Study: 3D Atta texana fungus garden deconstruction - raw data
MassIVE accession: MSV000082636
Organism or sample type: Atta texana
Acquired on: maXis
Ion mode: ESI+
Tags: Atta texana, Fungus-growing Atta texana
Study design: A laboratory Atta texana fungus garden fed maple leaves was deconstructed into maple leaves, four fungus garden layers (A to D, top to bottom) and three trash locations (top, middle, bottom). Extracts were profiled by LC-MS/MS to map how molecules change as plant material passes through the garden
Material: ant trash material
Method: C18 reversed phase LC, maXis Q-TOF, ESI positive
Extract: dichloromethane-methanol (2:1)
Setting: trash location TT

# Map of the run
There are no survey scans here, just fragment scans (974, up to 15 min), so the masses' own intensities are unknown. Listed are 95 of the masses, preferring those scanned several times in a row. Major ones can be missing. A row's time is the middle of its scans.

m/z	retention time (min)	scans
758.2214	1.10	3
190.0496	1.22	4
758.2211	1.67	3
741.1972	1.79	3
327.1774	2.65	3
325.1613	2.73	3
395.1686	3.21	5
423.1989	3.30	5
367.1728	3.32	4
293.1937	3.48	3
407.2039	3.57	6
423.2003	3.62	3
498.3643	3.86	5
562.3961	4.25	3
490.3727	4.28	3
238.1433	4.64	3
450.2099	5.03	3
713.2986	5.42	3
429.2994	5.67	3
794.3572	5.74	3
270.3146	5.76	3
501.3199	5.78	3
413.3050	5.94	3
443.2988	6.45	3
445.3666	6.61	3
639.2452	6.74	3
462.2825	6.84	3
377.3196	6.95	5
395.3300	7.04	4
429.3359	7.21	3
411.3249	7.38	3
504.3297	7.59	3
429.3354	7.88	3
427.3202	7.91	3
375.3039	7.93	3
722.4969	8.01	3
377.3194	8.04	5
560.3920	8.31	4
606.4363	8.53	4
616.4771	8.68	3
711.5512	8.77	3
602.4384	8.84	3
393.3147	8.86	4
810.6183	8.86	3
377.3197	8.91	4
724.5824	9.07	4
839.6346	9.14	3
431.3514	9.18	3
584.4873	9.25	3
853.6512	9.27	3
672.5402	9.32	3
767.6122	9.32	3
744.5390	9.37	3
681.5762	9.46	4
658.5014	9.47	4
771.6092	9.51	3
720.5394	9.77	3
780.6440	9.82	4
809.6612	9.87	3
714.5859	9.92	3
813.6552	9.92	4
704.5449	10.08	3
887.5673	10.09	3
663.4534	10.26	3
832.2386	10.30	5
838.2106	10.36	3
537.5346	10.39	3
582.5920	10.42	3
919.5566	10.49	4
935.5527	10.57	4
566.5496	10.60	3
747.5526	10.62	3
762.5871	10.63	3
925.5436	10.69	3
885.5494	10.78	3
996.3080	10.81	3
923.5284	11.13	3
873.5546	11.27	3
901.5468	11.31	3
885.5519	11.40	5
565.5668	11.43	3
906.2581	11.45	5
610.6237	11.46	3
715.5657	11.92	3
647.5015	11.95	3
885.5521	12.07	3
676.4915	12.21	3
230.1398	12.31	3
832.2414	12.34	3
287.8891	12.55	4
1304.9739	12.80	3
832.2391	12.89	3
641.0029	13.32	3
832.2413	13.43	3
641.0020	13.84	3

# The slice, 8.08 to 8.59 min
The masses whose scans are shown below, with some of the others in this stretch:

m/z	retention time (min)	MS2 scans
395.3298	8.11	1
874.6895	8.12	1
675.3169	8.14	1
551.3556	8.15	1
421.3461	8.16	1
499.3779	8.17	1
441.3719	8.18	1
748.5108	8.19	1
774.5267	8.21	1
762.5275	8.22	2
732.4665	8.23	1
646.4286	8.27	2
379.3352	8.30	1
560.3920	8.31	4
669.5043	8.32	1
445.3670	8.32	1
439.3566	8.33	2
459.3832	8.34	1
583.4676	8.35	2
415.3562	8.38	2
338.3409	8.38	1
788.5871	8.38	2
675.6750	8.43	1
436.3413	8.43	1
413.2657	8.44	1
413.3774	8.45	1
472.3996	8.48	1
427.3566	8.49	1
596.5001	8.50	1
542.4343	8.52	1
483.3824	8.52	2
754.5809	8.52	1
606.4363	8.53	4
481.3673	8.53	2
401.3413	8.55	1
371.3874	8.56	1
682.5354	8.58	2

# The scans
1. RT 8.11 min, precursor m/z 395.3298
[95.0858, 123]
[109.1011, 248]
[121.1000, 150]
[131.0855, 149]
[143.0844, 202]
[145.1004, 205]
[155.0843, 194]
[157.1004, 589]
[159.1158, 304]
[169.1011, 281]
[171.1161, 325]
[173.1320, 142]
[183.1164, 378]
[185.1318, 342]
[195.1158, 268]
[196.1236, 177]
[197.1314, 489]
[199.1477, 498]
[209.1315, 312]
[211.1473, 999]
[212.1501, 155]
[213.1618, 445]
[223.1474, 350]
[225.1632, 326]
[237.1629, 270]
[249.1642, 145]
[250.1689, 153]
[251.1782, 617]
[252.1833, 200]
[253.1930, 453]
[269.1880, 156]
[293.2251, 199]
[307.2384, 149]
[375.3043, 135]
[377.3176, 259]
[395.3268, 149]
The ion is C28H43O+. Class: Steroids and steroid derivatives.
Structure candidates, most likely first:
  Cerevisterol, CC(C)C(C)C=CC(C)C1CCC2C3=CC(O)C4(O)CC(O)CCC4(C)C3CCC21C as [M+H-2H2O]+: 0.17
  ergosta-5,7,22,24(28)-tetraen-3beta-ol, C=C(C=CC(C)C1CCC2C3=CC=C4CC(O)CCC4(C)C3CCC21C)C(C)C as [M+H]+: 0.14
  2beta,3beta,12alpha-trihydroxyergosta-7,22-diene, CC(C)C(C)C=CC(C)C1CCC2C3=CCC4CC(O)C(O)CC4(C)C3CC(O)C21C as [M+H-2H2O]+: 0.06
  something else: 0.63
Peak formulas, by exact mass:
  95.0858 = C7H11+
  109.1011 = C8H13+
  131.0855 = C10H11+
  145.1004 = C11H13+
  157.1004 = C12H13+
  159.1158 = C12H15+
  169.1011 = C13H13+
  171.1161 = C13H15+
  173.1320 = C13H17+
  183.1164 = C14H15+
  185.1318 = C14H17+
  195.1158 = C15H15+
  196.1236 = C15H16+•
  197.1314 = C15H17+
  199.1477 = C15H19+
  209.1315 = C16H17+
  211.1473 = C16H19+
  223.1474 = C17H19+
  225.1632 = C17H21+
  237.1629 = C18H21+
  251.1782 = C19H23+
  293.2251 = C22H29+
  395.3268 = precursor

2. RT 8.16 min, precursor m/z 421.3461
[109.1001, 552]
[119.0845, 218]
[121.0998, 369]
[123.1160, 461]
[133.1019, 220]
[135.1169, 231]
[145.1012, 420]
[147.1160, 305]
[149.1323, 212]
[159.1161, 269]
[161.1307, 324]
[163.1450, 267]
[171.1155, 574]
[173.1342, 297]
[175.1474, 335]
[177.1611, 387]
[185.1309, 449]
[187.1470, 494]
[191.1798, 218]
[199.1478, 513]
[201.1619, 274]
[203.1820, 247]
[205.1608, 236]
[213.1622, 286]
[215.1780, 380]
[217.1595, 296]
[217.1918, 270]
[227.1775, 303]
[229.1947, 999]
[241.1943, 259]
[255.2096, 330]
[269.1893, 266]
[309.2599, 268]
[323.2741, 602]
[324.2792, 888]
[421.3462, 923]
The ion is C30H45O+.
Peak formulas, by exact mass:
  109.1001 = C8H13+
  119.0845 = C9H11+
  123.1160 = C9H15+
  133.1019 = C10H13+
  135.1169 = C10H15+
  145.1012 = C11H13+
  147.1160 = C11H15+
  149.1323 = C11H17+
  159.1161 = C12H15+
  175.1474 = C13H19+
  187.1470 = C14H19+
  191.1798 = C14H23+
  199.1478 = C15H19+
  217.1595 = C15H21O+
  229.1947 = C17H25+
  241.1943 = C18H25+
  255.2096 = C19H27+
  269.1893 = C19H25O+
  323.2741 = C24H35+ (loss of C6H10O)
  324.2792 = C24H36+•
  421.3462 = precursor

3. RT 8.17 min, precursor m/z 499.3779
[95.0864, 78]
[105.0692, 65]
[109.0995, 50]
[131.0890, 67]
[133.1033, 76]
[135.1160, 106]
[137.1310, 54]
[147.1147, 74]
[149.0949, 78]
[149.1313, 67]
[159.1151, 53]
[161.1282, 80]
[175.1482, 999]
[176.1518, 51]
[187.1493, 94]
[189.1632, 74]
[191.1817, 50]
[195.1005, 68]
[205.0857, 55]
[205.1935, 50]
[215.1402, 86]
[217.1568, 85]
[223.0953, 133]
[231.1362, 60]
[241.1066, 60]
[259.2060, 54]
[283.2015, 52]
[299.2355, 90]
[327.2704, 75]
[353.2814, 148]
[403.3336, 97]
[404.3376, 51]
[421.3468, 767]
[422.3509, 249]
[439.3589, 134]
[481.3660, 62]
The ion is C32H51O4+.
Peak formulas, by exact mass:
  95.0864 = C7H11+
  105.0692 = C8H9+
  135.1160 = C10H15+
  175.1482 = C13H19+
  189.1632 = C14H21+
  195.1005 = C11H15O3+
  205.0857 = C12H13O3+
  223.0953 = C12H15O4+
  259.2060 = C18H27O+
  299.2355 = C21H31O+
  403.3336 = C30H43+
  421.3468 = C30H45O+ (loss of C2H6O3)
  439.3589 = C30H47O2+ (loss of C2H4O2)
  481.3660 = C32H49O3+ (loss of H2O)

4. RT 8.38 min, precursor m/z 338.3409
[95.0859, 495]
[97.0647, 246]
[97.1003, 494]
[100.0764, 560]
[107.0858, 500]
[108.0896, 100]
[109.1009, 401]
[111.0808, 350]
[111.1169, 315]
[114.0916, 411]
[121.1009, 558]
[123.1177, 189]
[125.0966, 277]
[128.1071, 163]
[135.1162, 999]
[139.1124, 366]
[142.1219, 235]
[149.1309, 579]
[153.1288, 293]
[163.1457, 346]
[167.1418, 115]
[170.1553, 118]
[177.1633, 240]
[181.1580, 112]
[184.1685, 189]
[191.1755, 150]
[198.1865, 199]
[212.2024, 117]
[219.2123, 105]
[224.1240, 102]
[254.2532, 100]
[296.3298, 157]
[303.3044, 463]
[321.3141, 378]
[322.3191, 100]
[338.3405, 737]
[M+H]+ of FA 22:1 amide, C22H43NO; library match, given at the level the spectrum supports. Compound class: fatty acid amide.
Peak formulas, by exact mass:
  95.0859 = C7H11+
  97.1003 = C7H13+
  100.0764 = C5H10NO+
  107.0858 = C8H11+
  109.1009 = C8H13+
  111.1169 = C8H15+
  114.0916 = C6H12NO+
  121.1009 = C9H13+
  123.1177 = C9H15+
  125.0966 = C8H13O+
  128.1071 = C7H14NO+
  135.1162 = C10H15+
  139.1124 = C9H15O+
  142.1219 = C8H16NO+
  177.1633 = C13H21+
  181.1580 = C12H21O+
  184.1685 = C11H22NO+
  296.3298 = C20H42N+ (loss of C2H2O)
  303.3044 = C22H39+ (loss of H2O + NH3)
  321.3141 = C22H41O+ (loss of NH3)
  338.3405 = precursor

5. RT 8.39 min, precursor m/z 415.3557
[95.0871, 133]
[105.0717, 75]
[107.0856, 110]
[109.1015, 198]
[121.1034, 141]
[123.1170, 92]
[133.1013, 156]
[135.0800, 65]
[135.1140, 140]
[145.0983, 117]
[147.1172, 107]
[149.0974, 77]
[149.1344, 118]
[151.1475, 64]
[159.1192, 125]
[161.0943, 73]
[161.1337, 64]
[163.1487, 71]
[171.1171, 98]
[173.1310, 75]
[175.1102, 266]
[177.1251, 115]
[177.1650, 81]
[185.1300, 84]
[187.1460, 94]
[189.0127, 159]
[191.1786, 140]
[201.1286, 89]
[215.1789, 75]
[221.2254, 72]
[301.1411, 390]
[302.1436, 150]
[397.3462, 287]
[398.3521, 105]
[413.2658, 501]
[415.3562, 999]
C28H47O2+; most likely C28H46O2 as [M+H]+. No structure assigned.

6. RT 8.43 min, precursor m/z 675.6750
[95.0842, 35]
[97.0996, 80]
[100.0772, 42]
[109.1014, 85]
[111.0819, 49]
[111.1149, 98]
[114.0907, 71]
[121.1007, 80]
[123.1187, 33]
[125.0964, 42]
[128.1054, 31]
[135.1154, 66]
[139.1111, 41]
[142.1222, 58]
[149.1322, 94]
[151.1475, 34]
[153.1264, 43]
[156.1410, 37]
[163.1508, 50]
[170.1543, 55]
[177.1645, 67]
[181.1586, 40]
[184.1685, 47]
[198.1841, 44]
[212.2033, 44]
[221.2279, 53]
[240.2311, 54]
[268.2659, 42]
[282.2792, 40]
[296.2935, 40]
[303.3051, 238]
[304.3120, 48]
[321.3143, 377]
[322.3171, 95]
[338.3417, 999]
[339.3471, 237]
Comes out with scan 4, and the two masses fit one molecule, C22H43NO, as [M+H]+ there and [2M+H]+ here. The ion is then C44H87N2O2+.
Peak formulas, by exact mass:
  109.1014 = C8H13+
  114.0907 = C6H12NO+
  121.1007 = C9H13+
  125.0964 = C8H13O+
  139.1111 = C9H15O+
  142.1222 = C8H16NO+
  149.1322 = C11H17+
  153.1264 = C10H17O+
  170.1543 = C10H20NO+
  177.1645 = C13H21+
  181.1586 = C12H21O+
  184.1685 = C11H22NO+
  198.1841 = C12H24NO+
  240.2311 = C15H30NO+
  296.2935 = C19H38NO+
  303.3051 = C22H39+
  321.3143 = C22H41O+
  338.3417 = C22H44NO+

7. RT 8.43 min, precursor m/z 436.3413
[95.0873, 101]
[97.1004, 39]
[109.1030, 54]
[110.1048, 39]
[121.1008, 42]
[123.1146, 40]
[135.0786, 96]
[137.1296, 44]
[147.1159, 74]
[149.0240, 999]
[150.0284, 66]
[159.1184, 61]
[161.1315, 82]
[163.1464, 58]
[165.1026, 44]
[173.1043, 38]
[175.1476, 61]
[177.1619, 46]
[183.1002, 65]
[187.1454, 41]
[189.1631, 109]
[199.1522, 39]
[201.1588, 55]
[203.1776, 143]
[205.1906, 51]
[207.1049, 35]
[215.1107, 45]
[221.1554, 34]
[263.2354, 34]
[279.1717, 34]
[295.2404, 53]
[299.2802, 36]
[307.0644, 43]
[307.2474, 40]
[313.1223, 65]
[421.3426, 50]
The ion is C26H46NO4+. Class: Benzene and substituted derivatives.
Peak formulas, by exact mass:
  121.1008 = C9H13+
  147.1159 = C11H15+
  149.0240 = C8H5O3+
  161.1315 = C12H17+
  175.1476 = C13H19+
  189.1631 = C14H21+

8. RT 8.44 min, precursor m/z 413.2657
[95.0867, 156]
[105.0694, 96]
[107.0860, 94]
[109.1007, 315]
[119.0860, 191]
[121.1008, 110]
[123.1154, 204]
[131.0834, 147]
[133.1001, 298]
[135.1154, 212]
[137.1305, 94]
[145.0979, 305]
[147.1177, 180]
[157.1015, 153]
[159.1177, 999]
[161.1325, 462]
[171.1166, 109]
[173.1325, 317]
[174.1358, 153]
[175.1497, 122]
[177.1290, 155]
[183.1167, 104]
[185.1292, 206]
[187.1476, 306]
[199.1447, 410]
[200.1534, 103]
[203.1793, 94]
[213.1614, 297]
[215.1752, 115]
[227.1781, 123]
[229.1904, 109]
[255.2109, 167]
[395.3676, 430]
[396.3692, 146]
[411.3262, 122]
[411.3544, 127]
C24H38NaO4+; most likely C24H38O4 as [M+Na]+. No structure assigned.
Peak formulas, by exact mass:
  105.0694 = C8H9+
  107.0860 = C8H11+
  109.1007 = C8H13+
  119.0860 = C9H11+
  121.1008 = C9H13+
  133.1001 = C10H13+
  147.1177 = C11H15+
  157.1015 = C12H13+
  159.1177 = C12H15+
  161.1325 = C12H17+
  171.1166 = C13H15+
  173.1325 = C13H17+
  183.1167 = C14H15+
  187.1476 = C14H19+
  203.1793 = C15H23+
  227.1781 = C17H23+
  255.2109 = C19H27+

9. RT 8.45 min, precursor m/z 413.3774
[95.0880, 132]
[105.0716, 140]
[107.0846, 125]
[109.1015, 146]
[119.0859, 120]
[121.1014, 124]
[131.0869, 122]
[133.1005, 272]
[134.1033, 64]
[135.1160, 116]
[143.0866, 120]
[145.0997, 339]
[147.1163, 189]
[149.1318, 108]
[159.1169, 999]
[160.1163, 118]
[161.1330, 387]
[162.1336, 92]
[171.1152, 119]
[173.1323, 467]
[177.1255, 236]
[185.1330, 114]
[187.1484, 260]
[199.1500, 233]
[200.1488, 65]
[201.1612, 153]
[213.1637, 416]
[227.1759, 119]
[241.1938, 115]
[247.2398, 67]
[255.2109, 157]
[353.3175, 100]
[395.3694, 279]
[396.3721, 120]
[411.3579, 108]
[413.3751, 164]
The ion is C29H49O+. Class: Steroids and steroid derivatives.
Peak formulas, by exact mass:
  107.0846 = C8H11+
  109.1015 = C8H13+
  119.0859 = C9H11+
  121.1014 = C9H13+
  133.1005 = C10H13+
  135.1160 = C10H15+
  147.1163 = C11H15+
  149.1318 = C11H17+
  159.1169 = C12H15+
  161.1330 = C12H17+
  173.1323 = C13H17+
  185.1330 = C14H17+
  187.1484 = C14H19+
  213.1637 = C16H21+
  241.1938 = C18H25+
  255.2109 = C19H27+
  413.3751 = precursor

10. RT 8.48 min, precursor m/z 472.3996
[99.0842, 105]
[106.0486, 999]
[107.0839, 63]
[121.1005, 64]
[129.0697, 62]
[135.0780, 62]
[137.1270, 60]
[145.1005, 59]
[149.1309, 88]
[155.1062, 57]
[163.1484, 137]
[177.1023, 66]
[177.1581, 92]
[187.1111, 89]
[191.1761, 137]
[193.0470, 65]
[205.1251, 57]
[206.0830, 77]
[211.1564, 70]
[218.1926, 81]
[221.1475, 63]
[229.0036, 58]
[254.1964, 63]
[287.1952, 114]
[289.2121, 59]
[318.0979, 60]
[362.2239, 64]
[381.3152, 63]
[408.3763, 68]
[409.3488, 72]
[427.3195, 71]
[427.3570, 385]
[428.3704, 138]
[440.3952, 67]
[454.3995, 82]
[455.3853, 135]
The ion is C27H54NO5+. This scan alone may not settle the call.

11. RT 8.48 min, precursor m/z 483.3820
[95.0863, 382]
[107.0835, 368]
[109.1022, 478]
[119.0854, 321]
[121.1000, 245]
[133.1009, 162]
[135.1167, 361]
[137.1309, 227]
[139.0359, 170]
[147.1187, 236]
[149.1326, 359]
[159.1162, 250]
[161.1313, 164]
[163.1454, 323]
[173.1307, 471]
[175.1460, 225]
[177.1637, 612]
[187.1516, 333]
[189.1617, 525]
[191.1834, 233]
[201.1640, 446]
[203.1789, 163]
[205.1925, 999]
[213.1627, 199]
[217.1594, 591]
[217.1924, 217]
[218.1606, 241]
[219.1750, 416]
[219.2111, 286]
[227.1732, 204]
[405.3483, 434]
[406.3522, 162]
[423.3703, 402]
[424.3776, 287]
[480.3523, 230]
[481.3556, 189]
C32H51O3+; most likely C32H50O3 as [M+H]+. No structure assigned. Some main peaks are unassigned, so the spectrum may be mixed.

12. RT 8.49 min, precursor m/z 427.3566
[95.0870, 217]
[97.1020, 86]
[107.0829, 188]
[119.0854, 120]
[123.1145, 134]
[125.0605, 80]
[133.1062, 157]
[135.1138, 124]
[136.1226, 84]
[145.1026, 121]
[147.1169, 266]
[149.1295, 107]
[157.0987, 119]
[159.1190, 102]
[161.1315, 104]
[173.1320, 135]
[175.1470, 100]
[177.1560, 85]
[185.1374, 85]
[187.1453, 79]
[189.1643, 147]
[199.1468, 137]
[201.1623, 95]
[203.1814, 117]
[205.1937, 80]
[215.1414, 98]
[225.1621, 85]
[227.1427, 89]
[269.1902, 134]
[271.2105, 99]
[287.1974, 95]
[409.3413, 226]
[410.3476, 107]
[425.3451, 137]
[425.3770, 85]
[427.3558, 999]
The ion is C29H47O2+.

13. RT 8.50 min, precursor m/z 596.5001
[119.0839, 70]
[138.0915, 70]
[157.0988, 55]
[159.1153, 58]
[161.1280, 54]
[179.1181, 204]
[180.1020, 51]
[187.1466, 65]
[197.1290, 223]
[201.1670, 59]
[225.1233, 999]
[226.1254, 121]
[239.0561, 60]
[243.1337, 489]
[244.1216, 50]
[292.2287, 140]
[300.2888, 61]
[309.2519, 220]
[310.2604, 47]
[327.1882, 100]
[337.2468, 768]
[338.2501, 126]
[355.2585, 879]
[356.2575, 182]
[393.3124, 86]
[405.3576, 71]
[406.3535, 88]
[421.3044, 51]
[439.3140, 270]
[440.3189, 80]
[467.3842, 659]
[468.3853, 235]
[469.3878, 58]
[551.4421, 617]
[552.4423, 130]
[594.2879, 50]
Precursor loses C2H7N to 551.4421. By mass alone: 138.0915 C8H12NO+. No confident formula. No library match.

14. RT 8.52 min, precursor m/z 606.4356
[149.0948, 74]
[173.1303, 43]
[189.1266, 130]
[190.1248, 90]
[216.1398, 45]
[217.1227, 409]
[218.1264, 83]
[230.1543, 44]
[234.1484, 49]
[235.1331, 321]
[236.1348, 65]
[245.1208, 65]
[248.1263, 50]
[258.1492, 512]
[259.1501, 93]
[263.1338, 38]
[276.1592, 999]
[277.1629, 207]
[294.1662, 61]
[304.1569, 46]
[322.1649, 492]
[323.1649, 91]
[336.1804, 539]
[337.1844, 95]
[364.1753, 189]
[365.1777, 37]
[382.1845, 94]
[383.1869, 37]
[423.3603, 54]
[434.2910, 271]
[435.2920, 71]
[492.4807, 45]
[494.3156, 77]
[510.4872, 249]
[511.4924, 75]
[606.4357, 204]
Best ion formula, uncertain: C35H60NO7+. This scan alone may not settle the call.
Peak formulas, by exact mass:
  189.1266 = C13H17O+
  217.1227 = C14H17O2+
  230.1543 = C15H20NO+
  234.1484 = C14H20NO2+
  235.1331 = C14H19O3+
  258.1492 = C16H20NO2+
  276.1592 = C16H22NO3+
  322.1649 = C17H24NO5+
  323.1649 = C21H23O3+
  336.1804 = C18H26NO5+
  364.1753 = C19H26NO6+
  382.1845 = C19H28NO7+
  423.3603 = C30H47O+
  434.2910 = C25H40NO5+
  606.4357 = precursor

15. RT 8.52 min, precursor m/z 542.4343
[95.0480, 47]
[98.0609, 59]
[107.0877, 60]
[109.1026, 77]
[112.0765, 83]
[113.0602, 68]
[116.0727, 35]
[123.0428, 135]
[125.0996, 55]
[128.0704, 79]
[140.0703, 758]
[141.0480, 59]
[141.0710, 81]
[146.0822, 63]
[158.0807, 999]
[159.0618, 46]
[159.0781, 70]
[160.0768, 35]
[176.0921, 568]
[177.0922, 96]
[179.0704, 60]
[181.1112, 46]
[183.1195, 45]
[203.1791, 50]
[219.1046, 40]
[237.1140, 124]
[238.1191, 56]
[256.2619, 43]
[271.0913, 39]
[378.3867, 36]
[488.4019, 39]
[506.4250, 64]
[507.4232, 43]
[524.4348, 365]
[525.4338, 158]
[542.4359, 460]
By mass alone: 128.0704 C6H10NO2+, 113.0602 C6H9O2+. No confident formula. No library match.

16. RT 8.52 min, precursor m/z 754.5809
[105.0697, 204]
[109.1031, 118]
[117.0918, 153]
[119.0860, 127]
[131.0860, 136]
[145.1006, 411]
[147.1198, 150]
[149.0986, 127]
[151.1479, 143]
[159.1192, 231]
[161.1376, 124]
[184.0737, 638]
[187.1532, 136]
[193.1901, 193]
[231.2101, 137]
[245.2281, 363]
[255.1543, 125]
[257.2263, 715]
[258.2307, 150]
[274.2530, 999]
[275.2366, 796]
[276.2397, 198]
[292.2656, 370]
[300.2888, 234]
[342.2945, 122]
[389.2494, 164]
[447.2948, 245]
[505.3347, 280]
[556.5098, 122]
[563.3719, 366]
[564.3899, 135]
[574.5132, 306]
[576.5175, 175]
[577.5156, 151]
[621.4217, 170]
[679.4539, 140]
By mass alone: 151.1479 C11H19+, 145.1006 C11H13+, 131.0860 C10H11+, 119.0860 C9H11+, 105.0697 C8H9+. No confident formula. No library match.

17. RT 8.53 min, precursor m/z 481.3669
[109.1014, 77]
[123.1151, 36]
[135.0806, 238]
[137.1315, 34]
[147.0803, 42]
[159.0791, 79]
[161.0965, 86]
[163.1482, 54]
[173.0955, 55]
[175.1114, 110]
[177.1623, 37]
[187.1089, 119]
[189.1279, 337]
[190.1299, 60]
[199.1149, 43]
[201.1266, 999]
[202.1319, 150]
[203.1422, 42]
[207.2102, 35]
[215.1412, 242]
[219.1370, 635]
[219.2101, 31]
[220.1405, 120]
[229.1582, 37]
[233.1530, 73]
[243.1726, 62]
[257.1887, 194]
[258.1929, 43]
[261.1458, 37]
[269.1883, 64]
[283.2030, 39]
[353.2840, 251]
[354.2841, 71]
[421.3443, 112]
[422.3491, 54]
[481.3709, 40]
Best ion formula, uncertain: C32H49O3+.
Peak formulas, by exact mass:
  109.1014 = C8H13+
  135.0806 = C9H11O+
  147.0803 = C10H11O+
  161.0965 = C11H13O+
  163.1482 = C12H19+
  173.0955 = C12H13O+
  175.1114 = C12H15O+
  189.1279 = C13H17O+
  201.1266 = C14H17O+
  203.1422 = C14H19O+
  219.1370 = C14H19O2+
  233.1530 = C15H21O2+
  257.1887 = C18H25O+
  353.2840 = C25H37O+
  421.3443 = C30H45O+ (loss of C2H4O2)
  481.3709 = precursor

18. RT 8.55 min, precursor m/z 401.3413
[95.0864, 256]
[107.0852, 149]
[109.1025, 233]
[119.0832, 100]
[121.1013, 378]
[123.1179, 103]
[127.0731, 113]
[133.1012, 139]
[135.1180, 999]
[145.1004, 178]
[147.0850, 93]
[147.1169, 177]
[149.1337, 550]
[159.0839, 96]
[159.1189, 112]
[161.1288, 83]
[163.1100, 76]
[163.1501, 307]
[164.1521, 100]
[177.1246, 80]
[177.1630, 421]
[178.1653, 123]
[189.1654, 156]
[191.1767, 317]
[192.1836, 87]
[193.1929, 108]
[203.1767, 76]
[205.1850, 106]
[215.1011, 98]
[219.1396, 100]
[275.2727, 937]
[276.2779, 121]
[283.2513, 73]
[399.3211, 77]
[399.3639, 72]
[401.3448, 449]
By mass alone: 147.1169 C11H15+, 145.1004 C11H13+, 133.1012 C10H13+, 121.1013 C9H13+, 107.0852 C8H11+. No confident formula. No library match.

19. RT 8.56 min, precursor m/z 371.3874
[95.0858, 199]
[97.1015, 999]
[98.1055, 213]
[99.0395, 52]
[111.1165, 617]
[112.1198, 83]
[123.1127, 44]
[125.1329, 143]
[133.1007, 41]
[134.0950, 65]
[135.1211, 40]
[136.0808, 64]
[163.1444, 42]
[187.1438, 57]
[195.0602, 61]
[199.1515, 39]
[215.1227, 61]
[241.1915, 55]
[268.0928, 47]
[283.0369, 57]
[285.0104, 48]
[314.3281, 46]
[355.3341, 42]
Candidate ion formulas, none certain: C24H51O2+, score 0.65. The first would be C24H50O2 as [M+H]+. Under C24H51O2+: fragments: 125.1329 C9H17+, 111.1165 C8H15+, 97.1015 C7H13+, 95.0858 C7H11+. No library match.

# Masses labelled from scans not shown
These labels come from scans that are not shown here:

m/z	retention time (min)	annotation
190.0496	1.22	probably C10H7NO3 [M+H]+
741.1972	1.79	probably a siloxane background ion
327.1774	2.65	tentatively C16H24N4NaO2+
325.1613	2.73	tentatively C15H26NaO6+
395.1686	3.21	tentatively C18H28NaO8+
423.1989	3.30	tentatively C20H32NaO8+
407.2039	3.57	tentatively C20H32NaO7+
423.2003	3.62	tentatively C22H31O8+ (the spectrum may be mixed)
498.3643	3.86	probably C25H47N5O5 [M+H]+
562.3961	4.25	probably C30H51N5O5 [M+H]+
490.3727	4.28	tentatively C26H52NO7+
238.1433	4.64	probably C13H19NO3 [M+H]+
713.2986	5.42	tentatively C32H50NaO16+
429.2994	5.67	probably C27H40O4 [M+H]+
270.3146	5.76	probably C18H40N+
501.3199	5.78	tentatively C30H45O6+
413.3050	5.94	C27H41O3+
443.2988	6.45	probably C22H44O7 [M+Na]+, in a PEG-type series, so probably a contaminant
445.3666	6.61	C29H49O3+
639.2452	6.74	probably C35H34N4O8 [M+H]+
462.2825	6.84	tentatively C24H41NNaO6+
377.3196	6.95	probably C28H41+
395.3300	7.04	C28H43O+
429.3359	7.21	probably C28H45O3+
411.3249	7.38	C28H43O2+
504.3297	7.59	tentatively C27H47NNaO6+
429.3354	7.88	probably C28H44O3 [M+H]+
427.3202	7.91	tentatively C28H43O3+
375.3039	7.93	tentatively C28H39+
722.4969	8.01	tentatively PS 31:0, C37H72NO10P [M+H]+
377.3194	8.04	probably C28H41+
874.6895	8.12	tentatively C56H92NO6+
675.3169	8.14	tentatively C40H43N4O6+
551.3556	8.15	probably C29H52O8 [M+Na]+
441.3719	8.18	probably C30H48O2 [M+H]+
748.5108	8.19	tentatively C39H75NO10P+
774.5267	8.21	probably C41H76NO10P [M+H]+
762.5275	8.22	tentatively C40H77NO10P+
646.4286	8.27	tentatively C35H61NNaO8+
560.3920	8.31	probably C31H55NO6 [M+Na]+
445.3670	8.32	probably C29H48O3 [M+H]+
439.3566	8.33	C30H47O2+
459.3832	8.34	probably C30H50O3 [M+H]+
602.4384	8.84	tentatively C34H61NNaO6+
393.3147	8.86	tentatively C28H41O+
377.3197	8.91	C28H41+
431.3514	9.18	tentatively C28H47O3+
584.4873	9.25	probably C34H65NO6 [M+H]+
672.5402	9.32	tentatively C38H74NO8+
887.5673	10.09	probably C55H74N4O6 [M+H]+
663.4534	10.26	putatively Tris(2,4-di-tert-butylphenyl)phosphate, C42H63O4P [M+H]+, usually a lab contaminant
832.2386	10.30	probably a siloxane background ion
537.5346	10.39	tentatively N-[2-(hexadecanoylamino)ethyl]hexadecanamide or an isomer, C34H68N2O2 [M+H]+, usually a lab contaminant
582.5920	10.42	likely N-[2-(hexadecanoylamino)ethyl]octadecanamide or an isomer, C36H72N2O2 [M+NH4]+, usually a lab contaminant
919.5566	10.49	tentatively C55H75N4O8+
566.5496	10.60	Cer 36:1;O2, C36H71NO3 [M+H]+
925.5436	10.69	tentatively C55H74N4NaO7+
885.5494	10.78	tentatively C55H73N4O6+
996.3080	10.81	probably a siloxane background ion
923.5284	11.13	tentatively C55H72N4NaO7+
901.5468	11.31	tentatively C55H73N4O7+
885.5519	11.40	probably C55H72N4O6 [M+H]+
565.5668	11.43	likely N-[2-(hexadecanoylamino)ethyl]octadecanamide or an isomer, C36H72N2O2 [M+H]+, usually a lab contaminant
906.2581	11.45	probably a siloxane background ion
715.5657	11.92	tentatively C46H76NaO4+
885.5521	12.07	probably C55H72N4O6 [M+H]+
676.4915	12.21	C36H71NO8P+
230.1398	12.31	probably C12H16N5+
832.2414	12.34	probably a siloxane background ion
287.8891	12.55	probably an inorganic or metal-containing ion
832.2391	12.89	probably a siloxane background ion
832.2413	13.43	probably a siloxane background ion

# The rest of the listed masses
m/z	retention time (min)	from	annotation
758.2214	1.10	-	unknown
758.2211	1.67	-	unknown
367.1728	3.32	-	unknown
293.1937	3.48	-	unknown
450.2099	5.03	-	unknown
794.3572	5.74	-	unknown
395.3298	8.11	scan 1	C28H43O+
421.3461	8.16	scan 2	C30H45O+
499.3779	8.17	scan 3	C32H51O4+
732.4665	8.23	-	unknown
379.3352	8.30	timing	probably [M+H-2H2O]+ of the molecule that gives 415.3562 (C28H46O2)
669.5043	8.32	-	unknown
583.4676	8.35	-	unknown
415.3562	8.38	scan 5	probably C28H46O2 [M+H]+
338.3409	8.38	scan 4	putatively FA 22:1 amide, C22H43NO [M+H]+, usually a lab contaminant
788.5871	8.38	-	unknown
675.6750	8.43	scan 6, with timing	probably [2M+H]+ of the molecule that gives 338.3409 (putatively FA 22:1 amide), usually a lab contaminant
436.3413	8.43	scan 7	C26H46NO4+
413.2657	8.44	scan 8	probably C24H38O4 [M+Na]+
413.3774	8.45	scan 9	C29H49O+
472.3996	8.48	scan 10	probably C27H54NO5+
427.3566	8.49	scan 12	probably C29H47O2+
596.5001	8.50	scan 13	unknown
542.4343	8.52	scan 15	unknown
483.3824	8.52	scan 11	probably C32H50O3 [M+H]+ (the spectrum may be mixed)
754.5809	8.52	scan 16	unknown
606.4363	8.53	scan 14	tentatively C35H60NO7+
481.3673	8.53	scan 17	tentatively C32H49O3+
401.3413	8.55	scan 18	unknown
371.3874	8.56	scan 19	unknown
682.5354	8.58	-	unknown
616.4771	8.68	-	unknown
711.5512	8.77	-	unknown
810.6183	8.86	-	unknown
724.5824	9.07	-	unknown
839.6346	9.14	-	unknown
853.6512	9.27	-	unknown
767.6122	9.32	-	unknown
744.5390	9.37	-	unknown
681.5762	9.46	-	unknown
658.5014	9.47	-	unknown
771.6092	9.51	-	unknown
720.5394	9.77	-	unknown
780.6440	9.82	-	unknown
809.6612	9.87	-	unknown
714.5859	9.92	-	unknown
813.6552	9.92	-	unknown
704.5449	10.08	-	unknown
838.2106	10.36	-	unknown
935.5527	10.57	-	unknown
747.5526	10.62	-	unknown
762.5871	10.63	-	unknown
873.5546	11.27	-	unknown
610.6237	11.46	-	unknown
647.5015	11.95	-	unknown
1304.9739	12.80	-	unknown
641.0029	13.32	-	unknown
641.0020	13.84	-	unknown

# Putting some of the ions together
- At 8.38 min, 2 masses probably come from one molecule, C28H46O2: 415.3562 [M+H]+ and 379.3352 [M+H-2H2O]+.
- At 8.38 min, 2 masses probably come from one molecule, putatively FA 22:1 amide (C22H43NO), usually a lab contaminant: 338.3409 [M+H]+ and 675.6750 [2M+H]+.